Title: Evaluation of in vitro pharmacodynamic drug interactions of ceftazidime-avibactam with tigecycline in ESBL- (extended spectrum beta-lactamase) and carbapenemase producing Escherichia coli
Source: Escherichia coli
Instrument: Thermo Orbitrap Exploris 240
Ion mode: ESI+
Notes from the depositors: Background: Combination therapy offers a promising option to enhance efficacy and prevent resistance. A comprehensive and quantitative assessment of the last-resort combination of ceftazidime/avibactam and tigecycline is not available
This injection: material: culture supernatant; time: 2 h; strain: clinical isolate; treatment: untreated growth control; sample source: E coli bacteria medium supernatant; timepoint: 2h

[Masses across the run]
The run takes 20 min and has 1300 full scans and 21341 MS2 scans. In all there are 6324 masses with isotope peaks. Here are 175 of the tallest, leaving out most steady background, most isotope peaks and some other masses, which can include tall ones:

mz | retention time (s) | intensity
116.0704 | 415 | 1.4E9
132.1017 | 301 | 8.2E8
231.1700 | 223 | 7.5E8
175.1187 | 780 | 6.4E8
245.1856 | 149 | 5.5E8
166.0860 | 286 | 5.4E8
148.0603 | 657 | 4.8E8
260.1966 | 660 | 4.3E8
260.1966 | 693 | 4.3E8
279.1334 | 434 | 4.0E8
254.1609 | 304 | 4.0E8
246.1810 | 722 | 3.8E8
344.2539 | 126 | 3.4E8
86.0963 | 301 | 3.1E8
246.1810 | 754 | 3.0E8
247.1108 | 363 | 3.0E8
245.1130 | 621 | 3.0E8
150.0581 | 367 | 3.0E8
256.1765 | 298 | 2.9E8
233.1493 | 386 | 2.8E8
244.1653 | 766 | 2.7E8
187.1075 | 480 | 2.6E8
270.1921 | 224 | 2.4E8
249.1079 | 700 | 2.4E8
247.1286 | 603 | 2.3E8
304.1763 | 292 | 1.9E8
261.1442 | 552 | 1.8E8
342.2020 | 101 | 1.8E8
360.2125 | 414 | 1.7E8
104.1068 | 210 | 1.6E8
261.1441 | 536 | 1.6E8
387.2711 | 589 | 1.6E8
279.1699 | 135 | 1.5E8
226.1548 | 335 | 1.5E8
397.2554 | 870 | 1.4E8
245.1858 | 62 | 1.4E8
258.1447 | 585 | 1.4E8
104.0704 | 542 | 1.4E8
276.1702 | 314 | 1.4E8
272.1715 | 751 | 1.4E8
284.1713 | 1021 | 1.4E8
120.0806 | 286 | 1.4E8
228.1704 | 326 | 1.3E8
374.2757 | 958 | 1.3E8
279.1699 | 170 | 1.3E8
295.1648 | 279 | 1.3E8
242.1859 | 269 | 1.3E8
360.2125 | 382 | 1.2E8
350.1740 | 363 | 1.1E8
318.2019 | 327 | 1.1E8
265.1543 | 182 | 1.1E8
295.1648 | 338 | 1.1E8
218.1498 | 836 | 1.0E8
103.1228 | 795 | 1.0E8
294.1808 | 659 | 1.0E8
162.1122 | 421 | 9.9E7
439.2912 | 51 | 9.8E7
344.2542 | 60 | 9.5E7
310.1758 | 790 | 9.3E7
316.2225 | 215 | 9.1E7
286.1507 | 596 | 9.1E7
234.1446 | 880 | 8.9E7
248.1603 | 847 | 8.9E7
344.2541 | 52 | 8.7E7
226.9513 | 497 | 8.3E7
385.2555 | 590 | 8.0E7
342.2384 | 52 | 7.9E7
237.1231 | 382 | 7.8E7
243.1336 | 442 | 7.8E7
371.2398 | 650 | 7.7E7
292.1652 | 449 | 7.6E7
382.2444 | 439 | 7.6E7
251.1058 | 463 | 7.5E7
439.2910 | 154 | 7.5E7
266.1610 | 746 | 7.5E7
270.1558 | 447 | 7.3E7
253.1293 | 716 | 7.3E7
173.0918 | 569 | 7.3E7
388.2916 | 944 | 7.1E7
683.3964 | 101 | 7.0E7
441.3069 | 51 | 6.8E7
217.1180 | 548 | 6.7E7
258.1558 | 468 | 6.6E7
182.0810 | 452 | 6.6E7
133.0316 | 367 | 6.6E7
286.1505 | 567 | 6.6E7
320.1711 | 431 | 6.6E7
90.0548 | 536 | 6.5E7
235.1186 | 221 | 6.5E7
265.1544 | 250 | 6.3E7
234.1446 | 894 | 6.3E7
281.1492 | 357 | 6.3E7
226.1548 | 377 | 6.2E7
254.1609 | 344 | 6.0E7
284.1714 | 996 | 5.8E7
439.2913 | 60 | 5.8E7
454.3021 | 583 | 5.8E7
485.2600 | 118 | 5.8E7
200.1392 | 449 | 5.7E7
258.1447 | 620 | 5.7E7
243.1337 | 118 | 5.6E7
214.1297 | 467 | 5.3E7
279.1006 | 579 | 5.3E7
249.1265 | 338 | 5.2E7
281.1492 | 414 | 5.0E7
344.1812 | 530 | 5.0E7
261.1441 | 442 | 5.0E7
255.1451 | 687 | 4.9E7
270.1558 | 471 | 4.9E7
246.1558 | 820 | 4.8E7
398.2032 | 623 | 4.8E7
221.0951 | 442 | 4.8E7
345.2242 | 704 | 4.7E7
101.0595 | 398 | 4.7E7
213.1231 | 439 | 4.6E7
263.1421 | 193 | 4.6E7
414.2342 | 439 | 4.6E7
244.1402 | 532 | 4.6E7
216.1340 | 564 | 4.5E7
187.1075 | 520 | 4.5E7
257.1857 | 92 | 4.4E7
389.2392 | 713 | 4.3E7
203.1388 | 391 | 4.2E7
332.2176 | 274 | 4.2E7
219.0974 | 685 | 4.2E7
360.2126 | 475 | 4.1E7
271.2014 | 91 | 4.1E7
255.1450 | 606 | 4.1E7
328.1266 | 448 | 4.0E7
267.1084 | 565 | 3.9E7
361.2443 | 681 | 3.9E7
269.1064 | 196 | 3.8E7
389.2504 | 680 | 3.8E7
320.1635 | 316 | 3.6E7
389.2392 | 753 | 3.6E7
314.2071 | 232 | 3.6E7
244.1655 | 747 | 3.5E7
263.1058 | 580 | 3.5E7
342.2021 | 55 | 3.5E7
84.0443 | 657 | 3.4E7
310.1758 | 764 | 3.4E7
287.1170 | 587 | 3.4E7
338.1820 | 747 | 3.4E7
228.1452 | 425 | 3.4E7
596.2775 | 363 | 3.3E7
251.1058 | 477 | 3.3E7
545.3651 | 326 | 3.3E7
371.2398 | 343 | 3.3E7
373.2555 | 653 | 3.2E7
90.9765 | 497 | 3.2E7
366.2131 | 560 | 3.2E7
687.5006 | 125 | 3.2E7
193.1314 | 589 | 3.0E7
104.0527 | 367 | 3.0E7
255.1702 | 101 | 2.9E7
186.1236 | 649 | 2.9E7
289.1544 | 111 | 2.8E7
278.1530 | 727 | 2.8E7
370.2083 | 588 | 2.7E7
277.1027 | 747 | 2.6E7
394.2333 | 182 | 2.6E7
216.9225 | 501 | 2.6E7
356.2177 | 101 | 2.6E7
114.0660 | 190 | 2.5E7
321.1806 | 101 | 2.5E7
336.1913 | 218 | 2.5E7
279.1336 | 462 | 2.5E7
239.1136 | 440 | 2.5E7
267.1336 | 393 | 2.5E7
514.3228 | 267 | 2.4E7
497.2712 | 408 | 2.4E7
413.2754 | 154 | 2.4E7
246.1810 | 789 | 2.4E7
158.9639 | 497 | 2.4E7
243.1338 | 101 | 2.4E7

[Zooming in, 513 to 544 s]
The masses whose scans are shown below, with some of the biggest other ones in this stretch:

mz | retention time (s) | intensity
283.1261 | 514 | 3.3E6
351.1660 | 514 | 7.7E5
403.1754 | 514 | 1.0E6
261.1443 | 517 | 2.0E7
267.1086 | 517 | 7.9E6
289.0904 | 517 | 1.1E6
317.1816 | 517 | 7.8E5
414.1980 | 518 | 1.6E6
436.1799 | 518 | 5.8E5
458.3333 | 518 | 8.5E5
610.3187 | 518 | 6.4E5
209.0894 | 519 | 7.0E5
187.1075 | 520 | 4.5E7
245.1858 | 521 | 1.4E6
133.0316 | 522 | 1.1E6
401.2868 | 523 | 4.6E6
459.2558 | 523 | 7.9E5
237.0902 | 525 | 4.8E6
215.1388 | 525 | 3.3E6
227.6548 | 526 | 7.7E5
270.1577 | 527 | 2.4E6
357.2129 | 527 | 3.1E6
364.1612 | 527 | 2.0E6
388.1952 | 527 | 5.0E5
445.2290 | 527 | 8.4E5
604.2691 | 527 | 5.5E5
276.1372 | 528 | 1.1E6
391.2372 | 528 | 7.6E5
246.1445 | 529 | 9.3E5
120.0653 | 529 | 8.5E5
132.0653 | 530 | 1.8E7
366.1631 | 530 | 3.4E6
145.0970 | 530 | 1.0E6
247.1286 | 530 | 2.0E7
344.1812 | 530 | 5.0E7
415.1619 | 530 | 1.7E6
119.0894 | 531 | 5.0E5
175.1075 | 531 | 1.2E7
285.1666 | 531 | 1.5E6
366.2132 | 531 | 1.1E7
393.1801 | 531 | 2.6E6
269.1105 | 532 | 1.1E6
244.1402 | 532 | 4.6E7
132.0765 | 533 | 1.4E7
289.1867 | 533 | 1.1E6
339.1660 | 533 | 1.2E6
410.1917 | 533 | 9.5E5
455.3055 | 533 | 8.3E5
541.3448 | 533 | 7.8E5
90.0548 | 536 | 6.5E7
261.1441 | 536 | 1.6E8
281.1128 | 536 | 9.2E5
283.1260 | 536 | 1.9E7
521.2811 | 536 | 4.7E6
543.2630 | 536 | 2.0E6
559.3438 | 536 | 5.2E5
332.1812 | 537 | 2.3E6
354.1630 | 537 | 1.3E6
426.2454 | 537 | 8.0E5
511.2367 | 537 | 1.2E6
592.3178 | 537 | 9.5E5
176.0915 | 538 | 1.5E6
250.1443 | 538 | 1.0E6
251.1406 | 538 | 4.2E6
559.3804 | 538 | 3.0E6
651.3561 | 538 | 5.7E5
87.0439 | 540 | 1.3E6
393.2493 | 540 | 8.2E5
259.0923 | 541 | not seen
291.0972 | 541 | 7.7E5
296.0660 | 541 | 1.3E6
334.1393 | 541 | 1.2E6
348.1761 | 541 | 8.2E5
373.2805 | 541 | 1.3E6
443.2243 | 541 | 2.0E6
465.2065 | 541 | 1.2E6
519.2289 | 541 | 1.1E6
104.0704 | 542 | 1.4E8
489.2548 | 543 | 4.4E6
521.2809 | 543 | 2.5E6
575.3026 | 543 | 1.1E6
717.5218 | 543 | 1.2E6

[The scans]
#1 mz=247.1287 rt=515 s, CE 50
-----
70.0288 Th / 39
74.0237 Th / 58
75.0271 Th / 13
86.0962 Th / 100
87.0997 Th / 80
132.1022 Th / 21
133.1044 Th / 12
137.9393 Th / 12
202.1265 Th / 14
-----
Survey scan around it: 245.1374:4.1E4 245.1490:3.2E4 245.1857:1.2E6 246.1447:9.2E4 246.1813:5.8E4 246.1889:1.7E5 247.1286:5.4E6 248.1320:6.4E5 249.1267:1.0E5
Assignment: Likely formula C10H18N2O5 ([M+H]+, ion C10H19N2O5+). Likely class: Carboxylic acids and derivatives.
Ranked candidates for C10H18N2O5 [M+H]+: 0.34 Asp-Ile, CCC(C)C(NC(=O)C(N)CC(=O)O)C(=O)O; 0.05 beta-Aspartylleucine, CC(C)CC(NC(=O)CC(N)C(=O)O)C(=O)O; 0.04 beta-Asp-Ile, CCC(C)C(NC(=O)CC(N)C(=O)O)C(=O)O; 0.57 not listed
Annotated peaks: 70.0288 C3H4NO+; 74.0237 C2H4NO2+; 86.0962 C5H12N+; 132.1022 C6H14NO2+

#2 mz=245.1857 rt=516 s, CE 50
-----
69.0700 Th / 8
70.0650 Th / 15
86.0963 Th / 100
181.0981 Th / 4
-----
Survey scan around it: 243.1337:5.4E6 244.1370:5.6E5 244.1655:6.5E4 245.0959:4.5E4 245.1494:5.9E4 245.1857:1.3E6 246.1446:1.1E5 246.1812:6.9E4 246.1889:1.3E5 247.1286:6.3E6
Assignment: [M+H]+ of C12H24N2O3; a weak lead is H-Leu-Ile-OH, CCC(C)C(NC(=O)C(N)CC(C)C)C(=O)O or something close to it. Likely class: Carboxylic acids and derivatives.
Annotated peaks: 69.0700 C5H9+; 70.0650 C4H8N+; 86.0963 C5H12N+

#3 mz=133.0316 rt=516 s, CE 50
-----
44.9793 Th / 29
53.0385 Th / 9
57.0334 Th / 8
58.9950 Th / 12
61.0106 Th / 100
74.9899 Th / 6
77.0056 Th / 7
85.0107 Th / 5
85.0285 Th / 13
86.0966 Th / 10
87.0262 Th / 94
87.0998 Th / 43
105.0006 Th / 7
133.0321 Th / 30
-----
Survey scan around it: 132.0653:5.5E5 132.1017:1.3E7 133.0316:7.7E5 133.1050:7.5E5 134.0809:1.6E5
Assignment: Likely formula C5H8O2S ([M+H]+, ion C5H9O2S+). The spectrum may be mixed.
Ranked candidates for C5H8O2S [M+H]+: 0.19 3-methylsulfanyloxolan-2-one, CSC1CCOC1=O; 0.81 not listed
Annotated peaks: 44.9793 CHS+; 53.0385 C4H5+; 57.0334 C3H5O+; 58.9950 C2H3S+; 61.0106 C2H5S+; 74.9899 C2H3OS+; 77.0056 C2H5OS+; 85.0107 C4H5S+; 85.0285 C4H5O2+; 87.0262 C4H7S+; 105.0006 C3H5O2S+; 133.0321 precursor

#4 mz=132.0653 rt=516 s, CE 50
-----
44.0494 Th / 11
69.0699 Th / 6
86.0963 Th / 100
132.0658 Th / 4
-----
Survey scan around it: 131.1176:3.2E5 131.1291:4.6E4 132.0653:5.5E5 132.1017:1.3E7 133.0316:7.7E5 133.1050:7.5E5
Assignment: Ion formula C5H10NO3+; adduct and structure open. Some main peaks are unassigned, so the spectrum may be mixed. The spectrum may be mixed.

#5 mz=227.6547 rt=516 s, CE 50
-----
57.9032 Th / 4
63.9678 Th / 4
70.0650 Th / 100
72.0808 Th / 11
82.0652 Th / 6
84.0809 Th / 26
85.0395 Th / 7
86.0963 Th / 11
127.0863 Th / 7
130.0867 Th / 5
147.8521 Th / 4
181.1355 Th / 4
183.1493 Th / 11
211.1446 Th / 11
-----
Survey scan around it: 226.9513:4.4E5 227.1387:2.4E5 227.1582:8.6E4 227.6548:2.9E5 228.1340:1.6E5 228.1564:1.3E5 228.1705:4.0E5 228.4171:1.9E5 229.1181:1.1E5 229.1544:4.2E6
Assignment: Unassigned. The spectrum may be mixed.

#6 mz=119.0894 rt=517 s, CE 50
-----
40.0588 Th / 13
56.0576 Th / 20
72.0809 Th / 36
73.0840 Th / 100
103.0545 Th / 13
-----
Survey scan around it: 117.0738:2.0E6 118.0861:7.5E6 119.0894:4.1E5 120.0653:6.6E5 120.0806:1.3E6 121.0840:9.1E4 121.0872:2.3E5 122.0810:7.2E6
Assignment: Neutral losses: CH2O2 to 73.0840.

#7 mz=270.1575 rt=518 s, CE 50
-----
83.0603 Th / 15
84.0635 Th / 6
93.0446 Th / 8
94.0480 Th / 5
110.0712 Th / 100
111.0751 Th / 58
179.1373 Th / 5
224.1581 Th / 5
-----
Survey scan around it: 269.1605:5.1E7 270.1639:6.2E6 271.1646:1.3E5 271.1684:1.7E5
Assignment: Low-mass fragments fit 110.0712 C5H8N3+, 93.0446 C5H5N2+, 83.0603 C4H7N2+. Commonly read as 110.0712 (histidine immonium), though other structures fit. The spectrum may be mixed.

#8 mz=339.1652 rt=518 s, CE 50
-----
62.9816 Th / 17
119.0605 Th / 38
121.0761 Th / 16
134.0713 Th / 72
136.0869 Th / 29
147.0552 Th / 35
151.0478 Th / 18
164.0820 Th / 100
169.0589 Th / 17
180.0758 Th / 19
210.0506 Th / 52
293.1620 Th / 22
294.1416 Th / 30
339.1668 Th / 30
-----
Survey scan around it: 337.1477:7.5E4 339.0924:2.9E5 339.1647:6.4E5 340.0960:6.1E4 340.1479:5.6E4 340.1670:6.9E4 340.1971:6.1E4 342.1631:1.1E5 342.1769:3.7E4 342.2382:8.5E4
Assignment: Likely formula C15H22N4O5 ([M+H]+, ion C15H23N4O5+). Likely class: Carboxylic acids and derivatives.
Annotated peaks: 119.0605 C7H7N2+; 121.0761 C7H9N2+; 134.0713 C7H8N3+; 136.0869 C7H10N3+; 147.0552 C8H7N2O+; 164.0820 C8H10N3O+; 180.0758 C8H10N3O2+; 210.0506 C8H8N3O4+; 339.1668 precursor

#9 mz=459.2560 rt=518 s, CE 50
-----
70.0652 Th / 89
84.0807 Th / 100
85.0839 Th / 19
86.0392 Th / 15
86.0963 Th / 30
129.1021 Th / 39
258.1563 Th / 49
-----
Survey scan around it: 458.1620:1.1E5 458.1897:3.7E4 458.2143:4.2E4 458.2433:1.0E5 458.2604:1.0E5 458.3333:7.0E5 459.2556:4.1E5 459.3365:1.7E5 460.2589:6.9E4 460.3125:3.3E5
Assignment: Ion formula probably C22H36N4NaO5+. This ion alone may not settle the call.
Annotated peaks: 70.0652 C4H8N+; 84.0807 C5H10N+; 86.0963 C5H12N+; 129.1021 C6H13N2O+

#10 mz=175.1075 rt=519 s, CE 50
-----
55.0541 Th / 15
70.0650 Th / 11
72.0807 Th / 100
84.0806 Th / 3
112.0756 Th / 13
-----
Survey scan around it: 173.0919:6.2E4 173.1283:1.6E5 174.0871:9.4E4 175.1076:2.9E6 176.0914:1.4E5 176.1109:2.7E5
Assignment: [M+H]+ of C7H14N2O3; a weak lead is Gly-Val, CC(C)C(NC(=O)CN)C(=O)O or something close to it. Likely class: Carboxylic acids and derivatives.
Annotated peaks: 55.0541 C4H7+; 70.0650 C4H8N+; 72.0807 C4H10N+; 112.0756 C6H10NO+

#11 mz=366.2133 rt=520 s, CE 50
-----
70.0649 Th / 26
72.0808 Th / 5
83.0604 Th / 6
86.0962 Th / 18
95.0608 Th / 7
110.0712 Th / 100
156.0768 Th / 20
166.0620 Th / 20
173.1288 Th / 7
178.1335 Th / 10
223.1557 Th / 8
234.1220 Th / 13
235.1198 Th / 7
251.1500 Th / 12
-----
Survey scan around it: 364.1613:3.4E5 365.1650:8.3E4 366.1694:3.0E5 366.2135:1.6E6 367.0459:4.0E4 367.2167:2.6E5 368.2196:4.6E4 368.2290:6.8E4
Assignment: Likely formula C17H27N5O4 ([M+H]+, ion C17H28N5O4+). Likely class: Carboxylic acids and derivatives.
Ranked candidates for C17H27N5O4 [M+H]+: 0.29 CC(C)CC(NC(=O)C(Cc1cnc[nH]1)NC(=O)C1CCCN1)C(=O)O; 0.14 CCC(C)C(NC(=O)C(Cc1cnc[nH]1)NC(=O)C1CCCN1)C(=O)O; 0.57 not listed
Annotated peaks: 70.0649 C4H8N+; 72.0808 C4H10N+; 83.0604 C4H7N2+; 86.0962 C5H12N+; 95.0608 C5H7N2+; 110.0712 C5H8N3+; 156.0768 C6H10N3O2+; 166.0620 C9H10O3+•; 173.1288 C8H17N2O2+; 178.1335 C10H16N3+; 223.1557 C11H19N4O+; 251.1500 C12H19N4O2+

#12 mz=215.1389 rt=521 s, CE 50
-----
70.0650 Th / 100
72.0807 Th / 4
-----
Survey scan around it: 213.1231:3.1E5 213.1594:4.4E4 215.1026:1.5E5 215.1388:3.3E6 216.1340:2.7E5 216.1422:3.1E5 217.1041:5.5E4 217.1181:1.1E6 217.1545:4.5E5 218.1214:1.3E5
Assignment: [M+H]+ of C10H18N2O3; probably H-Pro-Val-OH, CC(C)C(NC(=O)C1CCCN1)C(=O)O or a near isomer. Likely class: Carboxylic acids and derivatives.
Annotated peaks: 70.0650 C4H8N+

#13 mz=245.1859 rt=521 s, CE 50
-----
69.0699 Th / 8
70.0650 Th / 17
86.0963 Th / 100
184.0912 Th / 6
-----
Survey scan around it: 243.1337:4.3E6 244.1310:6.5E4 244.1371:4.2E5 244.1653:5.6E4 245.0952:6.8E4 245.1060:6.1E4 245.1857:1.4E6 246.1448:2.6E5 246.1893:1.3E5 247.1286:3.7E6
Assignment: [M+H]+ of C12H24N2O3; a weak lead is H-Leu-Ile-OH, CCC(C)C(NC(=O)C(N)CC(C)C)C(=O)O or something close to it. Likely class: Carboxylic acids and derivatives.
Annotated peaks: 69.0699 C5H9+; 70.0650 C4H8N+; 86.0963 C5H12N+

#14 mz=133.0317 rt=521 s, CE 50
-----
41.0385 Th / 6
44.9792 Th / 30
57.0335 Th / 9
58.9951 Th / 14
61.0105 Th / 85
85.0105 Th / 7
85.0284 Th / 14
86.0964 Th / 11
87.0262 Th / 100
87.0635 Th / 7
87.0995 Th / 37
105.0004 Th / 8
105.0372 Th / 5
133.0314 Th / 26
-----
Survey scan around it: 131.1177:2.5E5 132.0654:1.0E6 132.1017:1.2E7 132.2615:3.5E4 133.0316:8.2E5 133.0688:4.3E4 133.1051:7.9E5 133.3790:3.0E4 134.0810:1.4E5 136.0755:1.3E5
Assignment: Neutral losses: CH2O2 to 87.0262. Low-mass fragments fit 85.0284 C4H5O2+, 57.0335 C3H5O+, 41.0385 C3H5+. The spectrum may be mixed.

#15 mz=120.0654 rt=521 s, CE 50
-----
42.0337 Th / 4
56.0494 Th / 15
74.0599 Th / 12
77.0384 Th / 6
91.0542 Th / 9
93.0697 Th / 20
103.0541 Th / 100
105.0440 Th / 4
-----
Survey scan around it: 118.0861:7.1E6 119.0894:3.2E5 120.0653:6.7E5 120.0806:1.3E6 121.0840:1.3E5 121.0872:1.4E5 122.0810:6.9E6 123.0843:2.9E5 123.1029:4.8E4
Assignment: Ion formula C4H10NO3+; adduct and structure open. The spectrum may be mixed.

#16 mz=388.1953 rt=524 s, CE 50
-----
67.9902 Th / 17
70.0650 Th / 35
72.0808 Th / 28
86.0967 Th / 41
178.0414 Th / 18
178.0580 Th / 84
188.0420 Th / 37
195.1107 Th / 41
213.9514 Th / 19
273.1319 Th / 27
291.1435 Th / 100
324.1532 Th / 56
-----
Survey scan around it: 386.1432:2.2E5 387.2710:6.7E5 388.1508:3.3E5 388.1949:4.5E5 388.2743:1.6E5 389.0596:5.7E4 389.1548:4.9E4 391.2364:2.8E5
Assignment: Likely formula C17H27N5O4 ([M+Na]+, ion C17H27N5NaO4+).
Ranked candidates for C17H27N5O4 [M+Na]+: 0.16 CCC(C)C(N)C(=O)NC(Cc1cnc[nH]1)C(=O)N1CCCC1C(=O)O; 0.06 CC(C)CC(N)C(=O)NC(Cc1cnc[nH]1)C(=O)N1CCCC1C(=O)O; 0.78 not listed
Annotated peaks: 67.9902 C3O2+•; 70.0650 C4H8N+; 72.0808 C4H10N+; 86.0967 C5H12N+; 178.0580 C6H9N3NaO2+; 195.1107 C8H16N2NaO2+; 273.1319 C12H18N4NaO2+; 291.1435 C12H20N4NaO3+

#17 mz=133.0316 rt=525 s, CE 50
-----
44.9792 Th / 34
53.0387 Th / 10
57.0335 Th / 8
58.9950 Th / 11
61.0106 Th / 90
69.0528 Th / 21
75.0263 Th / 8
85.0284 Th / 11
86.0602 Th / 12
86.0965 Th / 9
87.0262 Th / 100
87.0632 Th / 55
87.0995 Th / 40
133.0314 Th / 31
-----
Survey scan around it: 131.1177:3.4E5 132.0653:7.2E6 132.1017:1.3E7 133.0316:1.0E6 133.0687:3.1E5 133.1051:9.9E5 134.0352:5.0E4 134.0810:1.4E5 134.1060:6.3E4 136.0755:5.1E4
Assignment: Ion formula probably C5H9O2S+. Possibly formed in the source. The spectrum may be mixed.
Annotated peaks: 44.9792 CHS+; 53.0387 C4H5+; 57.0335 C3H5O+; 58.9950 C2H3S+; 61.0106 C2H5S+; 75.0263 C3H7S+; 85.0284 C4H5O2+; 87.0262 C4H7S+; 133.0314 precursor

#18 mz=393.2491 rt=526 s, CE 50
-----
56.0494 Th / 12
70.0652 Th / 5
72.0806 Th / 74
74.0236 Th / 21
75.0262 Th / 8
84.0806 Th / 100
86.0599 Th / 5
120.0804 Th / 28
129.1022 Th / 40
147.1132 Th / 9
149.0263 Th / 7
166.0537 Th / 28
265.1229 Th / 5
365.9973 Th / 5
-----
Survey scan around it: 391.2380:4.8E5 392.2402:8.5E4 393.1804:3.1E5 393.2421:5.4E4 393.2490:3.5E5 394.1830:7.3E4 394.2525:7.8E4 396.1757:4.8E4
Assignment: Likely formula C20H32N4O4 ([M+H]+, ion C20H33N4O4+). Likely class: Polypeptides. The spectrum may be mixed.
Ranked candidates for C20H32N4O4 [M+H]+: 0.10 valylphenylalanyllysine, CC(C)C(N)C(=O)NC(Cc1ccccc1)C(=O)NC(CCCCN)C(=O)O; 0.05 phenylalanylvalyllysine, CC(C)C(NC(=O)C(N)Cc1ccccc1)C(=O)NC(CCCCN)C(=O)O; 0.85 not listed
Annotated peaks: 56.0494 C3H6N+; 70.0652 C4H8N+; 72.0806 C4H10N+; 74.0236 C2H4NO2+; 84.0806 C5H10N+; 86.0599 C4H8NO+; 120.0804 C8H10N+; 129.1022 C6H13N2O+; 147.1132 C6H15N2O2+

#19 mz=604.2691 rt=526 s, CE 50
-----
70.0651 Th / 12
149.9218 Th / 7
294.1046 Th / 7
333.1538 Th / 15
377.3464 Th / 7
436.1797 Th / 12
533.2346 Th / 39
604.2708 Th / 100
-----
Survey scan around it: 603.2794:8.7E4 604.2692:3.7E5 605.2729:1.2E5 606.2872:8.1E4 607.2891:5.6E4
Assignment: Likely formula C25H39N7O9 ([M+Na]+, ion C25H39N7NaO9+). Likely class: Polypeptides.
Annotated peaks: 70.0651 C4H8N+; 294.1046 C8H16N5O7+; 436.1797 C17H27N5NaO7+; 533.2346 C24H33N6O8+; 604.2708 precursor

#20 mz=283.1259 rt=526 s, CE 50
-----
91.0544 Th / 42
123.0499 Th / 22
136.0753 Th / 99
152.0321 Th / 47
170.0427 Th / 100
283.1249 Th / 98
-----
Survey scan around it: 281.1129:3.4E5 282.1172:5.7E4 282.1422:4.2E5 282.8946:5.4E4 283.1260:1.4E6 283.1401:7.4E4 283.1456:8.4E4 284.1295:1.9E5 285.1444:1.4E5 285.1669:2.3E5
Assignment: [M+Na]+ of C11H20N2O5; a weak lead is Leu-Glu, CC(C)CC(N)C(=O)NC(CCC(=O)O)C(=O)O or something close to it. Likely class: Carboxylic acids and derivatives.
Annotated peaks: 91.0544 C7H7+; 136.0753 C8H10NO+; 152.0321 C5H7NNaO3+; 170.0427 C5H9NNaO4+; 283.1249 precursor

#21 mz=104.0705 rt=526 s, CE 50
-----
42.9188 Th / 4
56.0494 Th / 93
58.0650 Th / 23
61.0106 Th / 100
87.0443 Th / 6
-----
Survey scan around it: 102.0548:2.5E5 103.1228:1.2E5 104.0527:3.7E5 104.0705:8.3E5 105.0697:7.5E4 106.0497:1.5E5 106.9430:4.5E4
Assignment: Likely formula C4H9NO2 ([M+H]+, ion C4H10NO2+).
Ranked candidates for C4H9NO2 [M+H]+: 0.11 (3-aminooxetan-3-yl)methanol, NC1(CO)COC1; 0.89 not listed
Annotated peaks: 56.0494 C3H6N+; 58.0650 C3H8N+; 87.0443 C4H7O2+

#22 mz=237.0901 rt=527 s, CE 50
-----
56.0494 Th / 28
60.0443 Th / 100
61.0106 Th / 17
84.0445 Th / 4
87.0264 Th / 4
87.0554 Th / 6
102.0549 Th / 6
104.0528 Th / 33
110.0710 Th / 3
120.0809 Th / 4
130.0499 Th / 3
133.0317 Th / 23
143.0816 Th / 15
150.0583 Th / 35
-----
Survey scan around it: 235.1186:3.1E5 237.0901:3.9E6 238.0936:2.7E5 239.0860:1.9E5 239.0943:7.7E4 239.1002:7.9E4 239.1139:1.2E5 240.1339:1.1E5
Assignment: [M+H]+ of C8H16N2O4S; a weak lead is Serylmethionine, CSCCC(NC(=O)C(N)CO)C(=O)O or something close to it. Likely class: Carboxylic acids and derivatives.
Annotated peaks: 56.0494 C3H6N+; 60.0443 C2H6NO+; 61.0106 C2H5S+; 87.0554 C3H7N2O+; 102.0549 C4H8NO2+; 104.0528 C4H10NS+; 133.0317 C5H9O2S+; 143.0816 C6H11N2O2+; 150.0583 C5H12NO2S+

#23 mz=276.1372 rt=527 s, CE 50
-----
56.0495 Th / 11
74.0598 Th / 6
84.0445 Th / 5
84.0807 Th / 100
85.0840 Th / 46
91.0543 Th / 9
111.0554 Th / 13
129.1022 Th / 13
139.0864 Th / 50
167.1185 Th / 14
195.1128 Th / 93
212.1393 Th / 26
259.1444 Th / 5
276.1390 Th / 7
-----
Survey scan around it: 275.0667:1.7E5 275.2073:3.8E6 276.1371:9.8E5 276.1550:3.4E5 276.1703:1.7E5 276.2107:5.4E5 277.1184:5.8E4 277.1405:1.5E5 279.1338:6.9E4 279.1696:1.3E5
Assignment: Formula candidates: C11H22N3O3S+, score 0.71. The first would be C11H21N3O3S as [M+H]+. If C11H22N3O3S+: assigned ions: 212.1393 C10H18N3O2+, 195.1128 C10H15N2O2+, 167.1185 C9H15N2O+, 139.0864 C7H11N2O+, 129.1022 C6H13N2O+, 111.0554 C5H7N2O+, 91.0543 C7H7+, 84.0807 C5H10N+, 84.0445 C4H6NO+, 74.0598 C3H8NO+, 56.0495 C3H6N+. The spectrum may be mixed.

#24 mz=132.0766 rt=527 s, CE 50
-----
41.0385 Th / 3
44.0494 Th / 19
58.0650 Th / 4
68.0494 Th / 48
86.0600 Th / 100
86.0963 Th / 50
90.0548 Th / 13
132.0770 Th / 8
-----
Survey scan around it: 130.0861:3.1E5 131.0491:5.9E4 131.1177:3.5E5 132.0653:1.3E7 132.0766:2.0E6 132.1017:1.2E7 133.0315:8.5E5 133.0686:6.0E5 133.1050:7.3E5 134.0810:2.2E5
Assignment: Ion formula C4H10N3O2+; adduct and structure open. The spectrum may be mixed.

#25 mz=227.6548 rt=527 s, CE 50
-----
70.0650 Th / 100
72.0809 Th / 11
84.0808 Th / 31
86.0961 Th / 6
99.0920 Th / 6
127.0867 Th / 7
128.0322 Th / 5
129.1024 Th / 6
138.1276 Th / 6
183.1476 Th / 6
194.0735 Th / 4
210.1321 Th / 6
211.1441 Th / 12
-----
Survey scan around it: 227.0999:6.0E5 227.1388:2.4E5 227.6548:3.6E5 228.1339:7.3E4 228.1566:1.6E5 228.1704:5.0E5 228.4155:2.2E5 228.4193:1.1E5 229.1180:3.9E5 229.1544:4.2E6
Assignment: No annotation.

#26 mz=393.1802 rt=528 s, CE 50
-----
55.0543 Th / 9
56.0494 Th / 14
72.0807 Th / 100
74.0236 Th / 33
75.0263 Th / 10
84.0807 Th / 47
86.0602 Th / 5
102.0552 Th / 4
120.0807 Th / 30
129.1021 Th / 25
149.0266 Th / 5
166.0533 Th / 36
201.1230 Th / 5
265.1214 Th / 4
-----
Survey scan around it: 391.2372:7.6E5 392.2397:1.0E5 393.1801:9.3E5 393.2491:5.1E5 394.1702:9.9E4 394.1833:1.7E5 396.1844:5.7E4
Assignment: Ion formula probably C15H29N4O6S+.
Annotated peaks: 55.0543 C4H7+; 56.0494 C3H6N+; 72.0807 C4H10N+; 74.0236 C2H4NO2+; 84.0807 C5H10N+; 86.0602 C4H8NO+; 102.0552 C4H8NO2+; 120.0807 C8H10N+; 129.1021 C6H13N2O+; 149.0266 C5H9O3S+; 166.0533 C5H12NO3S+; 201.1230 C9H17N2O3+; 265.1214 C10H21N2O4S+

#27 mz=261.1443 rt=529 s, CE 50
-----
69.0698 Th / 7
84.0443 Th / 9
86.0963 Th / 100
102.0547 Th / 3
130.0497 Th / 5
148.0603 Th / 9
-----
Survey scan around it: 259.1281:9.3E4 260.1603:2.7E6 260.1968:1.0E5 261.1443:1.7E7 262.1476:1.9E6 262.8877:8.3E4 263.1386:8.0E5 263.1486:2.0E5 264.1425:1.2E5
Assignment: Comes out with scan 20, and together they fit one molecule, C11H20N2O5, as [M+Na]+ there and [M+H]+ here. Putatively Leu-Glu (C11H20N2O5, [M+H]+): CC(C)CC(N)C(=O)NC(CCC(=O)O)C(=O)O Could also be Isoleucylglutamate (CCC(C)C(N)C(=O)NC(CCC(=O)O)C(=O)O). Compound class: Organic acids and derivatives > Carboxylic acids and derivatives.
Annotated peaks: 69.0698 C5H9+; 84.0443 C4H6NO+; 86.0963 C5H12N+; 102.0547 C4H8NO2+; 130.0497 C5H8NO3+; 148.0603 C5H10NO4+

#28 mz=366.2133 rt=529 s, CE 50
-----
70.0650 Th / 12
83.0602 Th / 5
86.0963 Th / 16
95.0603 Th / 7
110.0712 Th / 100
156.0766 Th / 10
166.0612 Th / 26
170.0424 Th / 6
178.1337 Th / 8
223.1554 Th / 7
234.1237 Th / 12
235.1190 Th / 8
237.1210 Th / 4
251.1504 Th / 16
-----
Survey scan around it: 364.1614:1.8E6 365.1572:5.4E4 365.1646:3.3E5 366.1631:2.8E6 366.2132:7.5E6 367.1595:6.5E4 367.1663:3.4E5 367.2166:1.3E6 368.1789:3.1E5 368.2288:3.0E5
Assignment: Comes out with scan 16, and the two masses fit one molecule, C17H27N5O4, as [M+Na]+ there and [M+H]+ here. [M+H]+ of C17H27N5O4; a weak lead is CC(C)CC(N)C(=O)NC(Cc1cnc[nH]1)C(=O)N1CCCC1C(=O)O or something close to it.
Ranked candidates for C17H27N5O4 [M+H]+: 0.39 CC(C)CC(N)C(=O)NC(Cc1cnc[nH]1)C(=O)N1CCCC1C(=O)O; 0.17 CCC(C)C(N)C(=O)NC(Cc1cnc[nH]1)C(=O)N1CCCC1C(=O)O; 0.44 not listed
Annotated peaks: 70.0650 C4H8N+; 83.0602 C4H7N2+; 86.0963 C5H12N+; 95.0603 C5H7N2+; 110.0712 C5H8N3+; 156.0766 C6H10N3O2+; 166.0612 C7H8N3O2+; 178.1337 C10H16N3+; 223.1554 C11H19N4O+; 234.1237 C12H16N3O2+; 235.1190 C11H15N4O2+; 251.1504 C12H19N4O2+

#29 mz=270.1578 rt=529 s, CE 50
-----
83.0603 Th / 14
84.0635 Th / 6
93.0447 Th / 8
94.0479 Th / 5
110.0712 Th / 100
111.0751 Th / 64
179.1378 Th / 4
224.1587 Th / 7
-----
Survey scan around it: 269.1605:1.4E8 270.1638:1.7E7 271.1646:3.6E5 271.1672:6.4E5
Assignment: Low-mass fragments fit 110.0712 C5H8N3+, 93.0447 C5H5N2+, 83.0603 C4H7N2+. Commonly read as 110.0712 (histidine immonium), though other structures fit. The spectrum may be mixed.

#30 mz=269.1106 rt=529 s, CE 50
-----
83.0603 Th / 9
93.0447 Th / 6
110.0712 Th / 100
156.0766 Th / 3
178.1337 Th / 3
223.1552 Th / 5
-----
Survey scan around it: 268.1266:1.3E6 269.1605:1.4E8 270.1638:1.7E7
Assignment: Ion formula C10H18N2NaO5+; adduct and structure open. This ion alone may not settle the call. The spectrum may be mixed.

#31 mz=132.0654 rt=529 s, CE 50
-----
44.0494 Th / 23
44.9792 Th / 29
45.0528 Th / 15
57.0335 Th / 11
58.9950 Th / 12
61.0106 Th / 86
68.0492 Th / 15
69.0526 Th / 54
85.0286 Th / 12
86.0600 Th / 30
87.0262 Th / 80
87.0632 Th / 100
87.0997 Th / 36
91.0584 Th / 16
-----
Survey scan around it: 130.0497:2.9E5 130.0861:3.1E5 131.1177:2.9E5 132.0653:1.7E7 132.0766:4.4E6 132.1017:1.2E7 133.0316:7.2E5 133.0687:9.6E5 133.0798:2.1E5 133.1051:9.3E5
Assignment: Likely formula C5H9NO3 ([M+H]+, ion C5H10NO3+). Some main peaks are unassigned, so the spectrum may be mixed.

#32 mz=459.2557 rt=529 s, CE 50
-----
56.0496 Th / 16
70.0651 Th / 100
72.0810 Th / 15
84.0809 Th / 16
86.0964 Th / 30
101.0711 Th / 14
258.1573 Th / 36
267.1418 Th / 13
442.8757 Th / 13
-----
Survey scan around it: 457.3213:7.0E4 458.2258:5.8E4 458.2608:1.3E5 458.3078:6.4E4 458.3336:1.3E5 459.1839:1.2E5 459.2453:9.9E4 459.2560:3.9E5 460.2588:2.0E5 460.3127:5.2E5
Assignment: Low-mass fragments fit 101.0711 C4H9N2O+, 86.0964 C5H12N+, 84.0809 C5H10N+, 72.0810 C4H10N+, 70.0651 C4H8N+, 56.0496 C3H6N+. Commonly read as 86.0964 (leucine or isoleucine immonium), 84.0809 (lysine or pipecolate immonium), 70.0651 (proline immonium), though other structures fit.

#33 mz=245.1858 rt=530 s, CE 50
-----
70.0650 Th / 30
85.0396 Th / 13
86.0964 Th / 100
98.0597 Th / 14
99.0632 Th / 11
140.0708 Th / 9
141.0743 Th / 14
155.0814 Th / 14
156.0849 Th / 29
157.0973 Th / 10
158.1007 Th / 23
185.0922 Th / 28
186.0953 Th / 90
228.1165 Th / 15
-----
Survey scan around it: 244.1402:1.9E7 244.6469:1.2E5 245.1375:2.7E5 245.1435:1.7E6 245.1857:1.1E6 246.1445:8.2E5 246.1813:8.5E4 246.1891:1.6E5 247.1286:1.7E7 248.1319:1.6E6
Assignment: Likely formula C12H24N2O3 ([M+H]+, ion C12H25N2O3+). Some main peaks are unassigned, so the spectrum may be mixed. The spectrum may be mixed.

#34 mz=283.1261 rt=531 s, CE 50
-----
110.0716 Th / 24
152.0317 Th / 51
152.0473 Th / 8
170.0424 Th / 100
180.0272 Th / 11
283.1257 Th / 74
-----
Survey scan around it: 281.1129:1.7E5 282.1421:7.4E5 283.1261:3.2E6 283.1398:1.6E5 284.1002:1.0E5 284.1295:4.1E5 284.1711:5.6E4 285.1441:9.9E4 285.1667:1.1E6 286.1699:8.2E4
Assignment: Appears at about the same time as scan 27, and together they fit one molecule, C11H20N2O5, as [M+H]+ there and [M+Na]+ here. So this ion is probably C11H20N2NaO5+.
Annotated peaks: 152.0317 C5H7NNaO3+; 170.0424 C5H9NNaO4+; 180.0272 C6H7NNaO4+; 283.1257 precursor

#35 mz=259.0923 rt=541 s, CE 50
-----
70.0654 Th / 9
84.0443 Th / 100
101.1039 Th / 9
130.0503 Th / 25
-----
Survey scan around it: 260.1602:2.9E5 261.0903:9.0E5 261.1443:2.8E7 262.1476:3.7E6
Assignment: Ion formula C10H15N2O6+; adduct and structure open. Likely class: Carboxylic acids and derivatives.
Annotated peaks: 70.0654 C4H8N+; 84.0443 C4H6NO+; 130.0503 C5H8NO3+

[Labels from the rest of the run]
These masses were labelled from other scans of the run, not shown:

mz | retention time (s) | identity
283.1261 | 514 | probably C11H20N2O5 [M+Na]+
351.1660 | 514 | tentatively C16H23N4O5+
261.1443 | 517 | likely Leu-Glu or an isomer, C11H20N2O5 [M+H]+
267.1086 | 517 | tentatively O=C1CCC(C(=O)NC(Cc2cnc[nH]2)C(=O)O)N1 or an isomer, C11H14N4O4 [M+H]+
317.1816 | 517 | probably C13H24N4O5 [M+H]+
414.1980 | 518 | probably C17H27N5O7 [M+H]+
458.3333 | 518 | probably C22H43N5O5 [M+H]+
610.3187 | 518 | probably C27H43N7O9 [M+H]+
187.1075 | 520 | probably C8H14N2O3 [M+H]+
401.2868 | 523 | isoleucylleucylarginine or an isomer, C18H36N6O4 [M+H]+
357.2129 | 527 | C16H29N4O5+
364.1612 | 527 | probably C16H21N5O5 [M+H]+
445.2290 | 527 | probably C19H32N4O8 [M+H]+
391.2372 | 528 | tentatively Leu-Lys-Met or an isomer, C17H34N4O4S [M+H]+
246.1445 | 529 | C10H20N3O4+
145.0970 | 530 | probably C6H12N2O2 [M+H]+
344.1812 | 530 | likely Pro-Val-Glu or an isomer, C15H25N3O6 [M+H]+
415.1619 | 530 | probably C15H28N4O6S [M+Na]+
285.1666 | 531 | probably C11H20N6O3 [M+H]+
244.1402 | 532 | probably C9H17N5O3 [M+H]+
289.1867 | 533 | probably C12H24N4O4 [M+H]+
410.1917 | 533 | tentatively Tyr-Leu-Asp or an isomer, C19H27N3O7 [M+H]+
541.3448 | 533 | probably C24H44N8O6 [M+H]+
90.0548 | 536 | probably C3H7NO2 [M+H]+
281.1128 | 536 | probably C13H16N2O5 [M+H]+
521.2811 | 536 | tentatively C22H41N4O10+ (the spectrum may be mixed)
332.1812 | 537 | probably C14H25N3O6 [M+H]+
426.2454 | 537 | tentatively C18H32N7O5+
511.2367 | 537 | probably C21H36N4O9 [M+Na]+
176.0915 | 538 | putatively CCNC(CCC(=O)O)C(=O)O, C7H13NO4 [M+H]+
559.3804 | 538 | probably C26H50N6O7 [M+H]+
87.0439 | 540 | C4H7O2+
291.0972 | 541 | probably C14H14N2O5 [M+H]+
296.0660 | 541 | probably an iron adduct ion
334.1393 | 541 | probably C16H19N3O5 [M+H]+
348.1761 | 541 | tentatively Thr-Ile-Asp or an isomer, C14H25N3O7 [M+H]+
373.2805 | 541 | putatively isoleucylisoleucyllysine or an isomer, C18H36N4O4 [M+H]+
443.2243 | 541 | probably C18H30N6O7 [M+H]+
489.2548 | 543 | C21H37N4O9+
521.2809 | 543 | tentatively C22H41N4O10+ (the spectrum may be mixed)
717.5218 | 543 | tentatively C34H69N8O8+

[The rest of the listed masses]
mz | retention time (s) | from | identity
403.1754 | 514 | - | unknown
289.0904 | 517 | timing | probably [M+Na]+ of the molecule that gives 267.1086 (tentatively O=C1CCC(C(=O)NC(Cc2cnc[nH]2)C(=O)O)N1 or an isomer)
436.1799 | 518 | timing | probably [M+Na]+ of the molecule that gives 414.1980 (C17H27N5O7)
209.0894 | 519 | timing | probably [M+Na]+ of the molecule that gives 187.1075 (C8H14N2O3)
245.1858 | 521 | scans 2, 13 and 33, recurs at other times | tentatively H-Leu-Ile-OH or an isomer, C12H24N2O3 [M+H]+ (perhaps background, or a peak's tail)
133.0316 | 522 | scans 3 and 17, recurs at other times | probably C5H8O2S [M+H]+ (the spectrum may be mixed) (perhaps background, or a peak's tail)
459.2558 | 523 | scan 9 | tentatively C22H36N4NaO5+
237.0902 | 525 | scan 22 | tentatively Serylmethionine or an isomer, C8H16N2O4S [M+H]+
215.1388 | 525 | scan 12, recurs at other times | likely H-Pro-Val-OH or an isomer, C10H18N2O3 [M+H]+ (perhaps background, or a peak's tail)
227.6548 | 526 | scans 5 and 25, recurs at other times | unknown (perhaps background, or a peak's tail)
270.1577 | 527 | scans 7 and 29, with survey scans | probably an isotope peak of 269.1605
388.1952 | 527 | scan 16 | probably C17H27N5O4 [M+Na]+
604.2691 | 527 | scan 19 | probably C25H39N7O9 [M+Na]+
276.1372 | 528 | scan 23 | unknown
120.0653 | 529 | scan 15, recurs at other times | probably C4H10NO3+ (the spectrum may be mixed) (perhaps background, or a peak's tail)
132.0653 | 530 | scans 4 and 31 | probably C5H9NO3 [M+H]+ (the spectrum may be mixed)
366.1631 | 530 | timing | probably [M+Na]+ of the molecule that gives 344.1812 (likely Pro-Val-Glu or an isomer)
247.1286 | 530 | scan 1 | probably C10H18N2O5 [M+H]+
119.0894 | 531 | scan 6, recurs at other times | unknown (perhaps background, or a peak's tail)
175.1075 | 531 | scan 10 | tentatively Gly-Val or an isomer, C7H14N2O3 [M+H]+
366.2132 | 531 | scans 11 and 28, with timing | probably [M+H]+ of the molecule that gives 388.1952 (C17H27N5O4)
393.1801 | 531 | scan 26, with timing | probably [M+H]+ of the molecule that gives 415.1619 (C15H28N4O6S)
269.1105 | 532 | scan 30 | probably C10H18N2NaO5+ (the spectrum may be mixed)
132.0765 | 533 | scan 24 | probably C4H10N3O2+ (the spectrum may be mixed)
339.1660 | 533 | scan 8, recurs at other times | probably C15H22N4O5 [M+H]+ (perhaps background, or a peak's tail)
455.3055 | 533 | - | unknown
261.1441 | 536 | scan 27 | putatively Leu-Glu or an isomer, C11H20N2O5 [M+H]+
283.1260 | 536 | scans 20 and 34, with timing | probably [M+Na]+ of the molecule that gives 261.1441 (putatively Leu-Glu or an isomer)
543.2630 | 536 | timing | probably [2M+Na]+ of the molecule that gives 261.1441 (putatively Leu-Glu or an isomer)
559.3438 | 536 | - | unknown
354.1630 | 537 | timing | probably [M+Na]+ of the molecule that gives 332.1812 (C14H25N3O6)
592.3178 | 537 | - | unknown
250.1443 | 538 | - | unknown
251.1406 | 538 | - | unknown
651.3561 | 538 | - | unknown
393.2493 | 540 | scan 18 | probably C20H32N4O4 [M+H]+ (the spectrum may be mixed)
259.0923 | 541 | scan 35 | C10H15N2O6+ (not in the survey scan, so doubtful)
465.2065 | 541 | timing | probably [M+Na]+ of the molecule that gives 443.2243 (C18H30N6O7)
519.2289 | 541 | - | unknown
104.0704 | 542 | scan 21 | probably C4H9NO2 [M+H]+
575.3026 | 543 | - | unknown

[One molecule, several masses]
- At 517 s, 2 masses probably come from one molecule, tentatively O=C1CCC(C(=O)NC(Cc2cnc[nH]2)C(=O)O)N1 or an isomer (C11H14N4O4): 267.1086 [M+H]+ and 289.0904 [M+Na]+.
- At 518 s, 2 masses probably come from one molecule, C17H27N5O7: 414.1980 [M+H]+ and 436.1799 [M+Na]+.
- At 520 s, 2 masses probably come from one molecule, C8H14N2O3: 187.1075 [M+H]+ and 209.0894 [M+Na]+.
- At 527 s, 2 masses probably come from one molecule, C17H27N5O4: 388.1952 [M+Na]+ and 366.2132 [M+H]+.
- At 530 s, 2 masses probably come from one molecule, likely Pro-Val-Glu or an isomer (C15H25N3O6): 344.1812 [M+H]+ and 366.1631 [M+Na]+.
- At 530 s, 2 masses probably come from one molecule, C15H28N4O6S: 415.1619 [M+Na]+ and 393.1801 [M+H]+.
- At 536 s, 3 masses probably come from one molecule, putatively Leu-Glu or an isomer (C11H20N2O5): 261.1441 [M+H]+, 283.1260 [M+Na]+ and 543.2630 [2M+Na]+.
- At 537 s, 2 masses probably come from one molecule, C14H25N3O6: 332.1812 [M+H]+ and 354.1630 [M+Na]+.
- At 541 s, 2 masses probably come from one molecule, C18H30N6O7: 443.2243 [M+H]+ and 465.2065 [M+Na]+.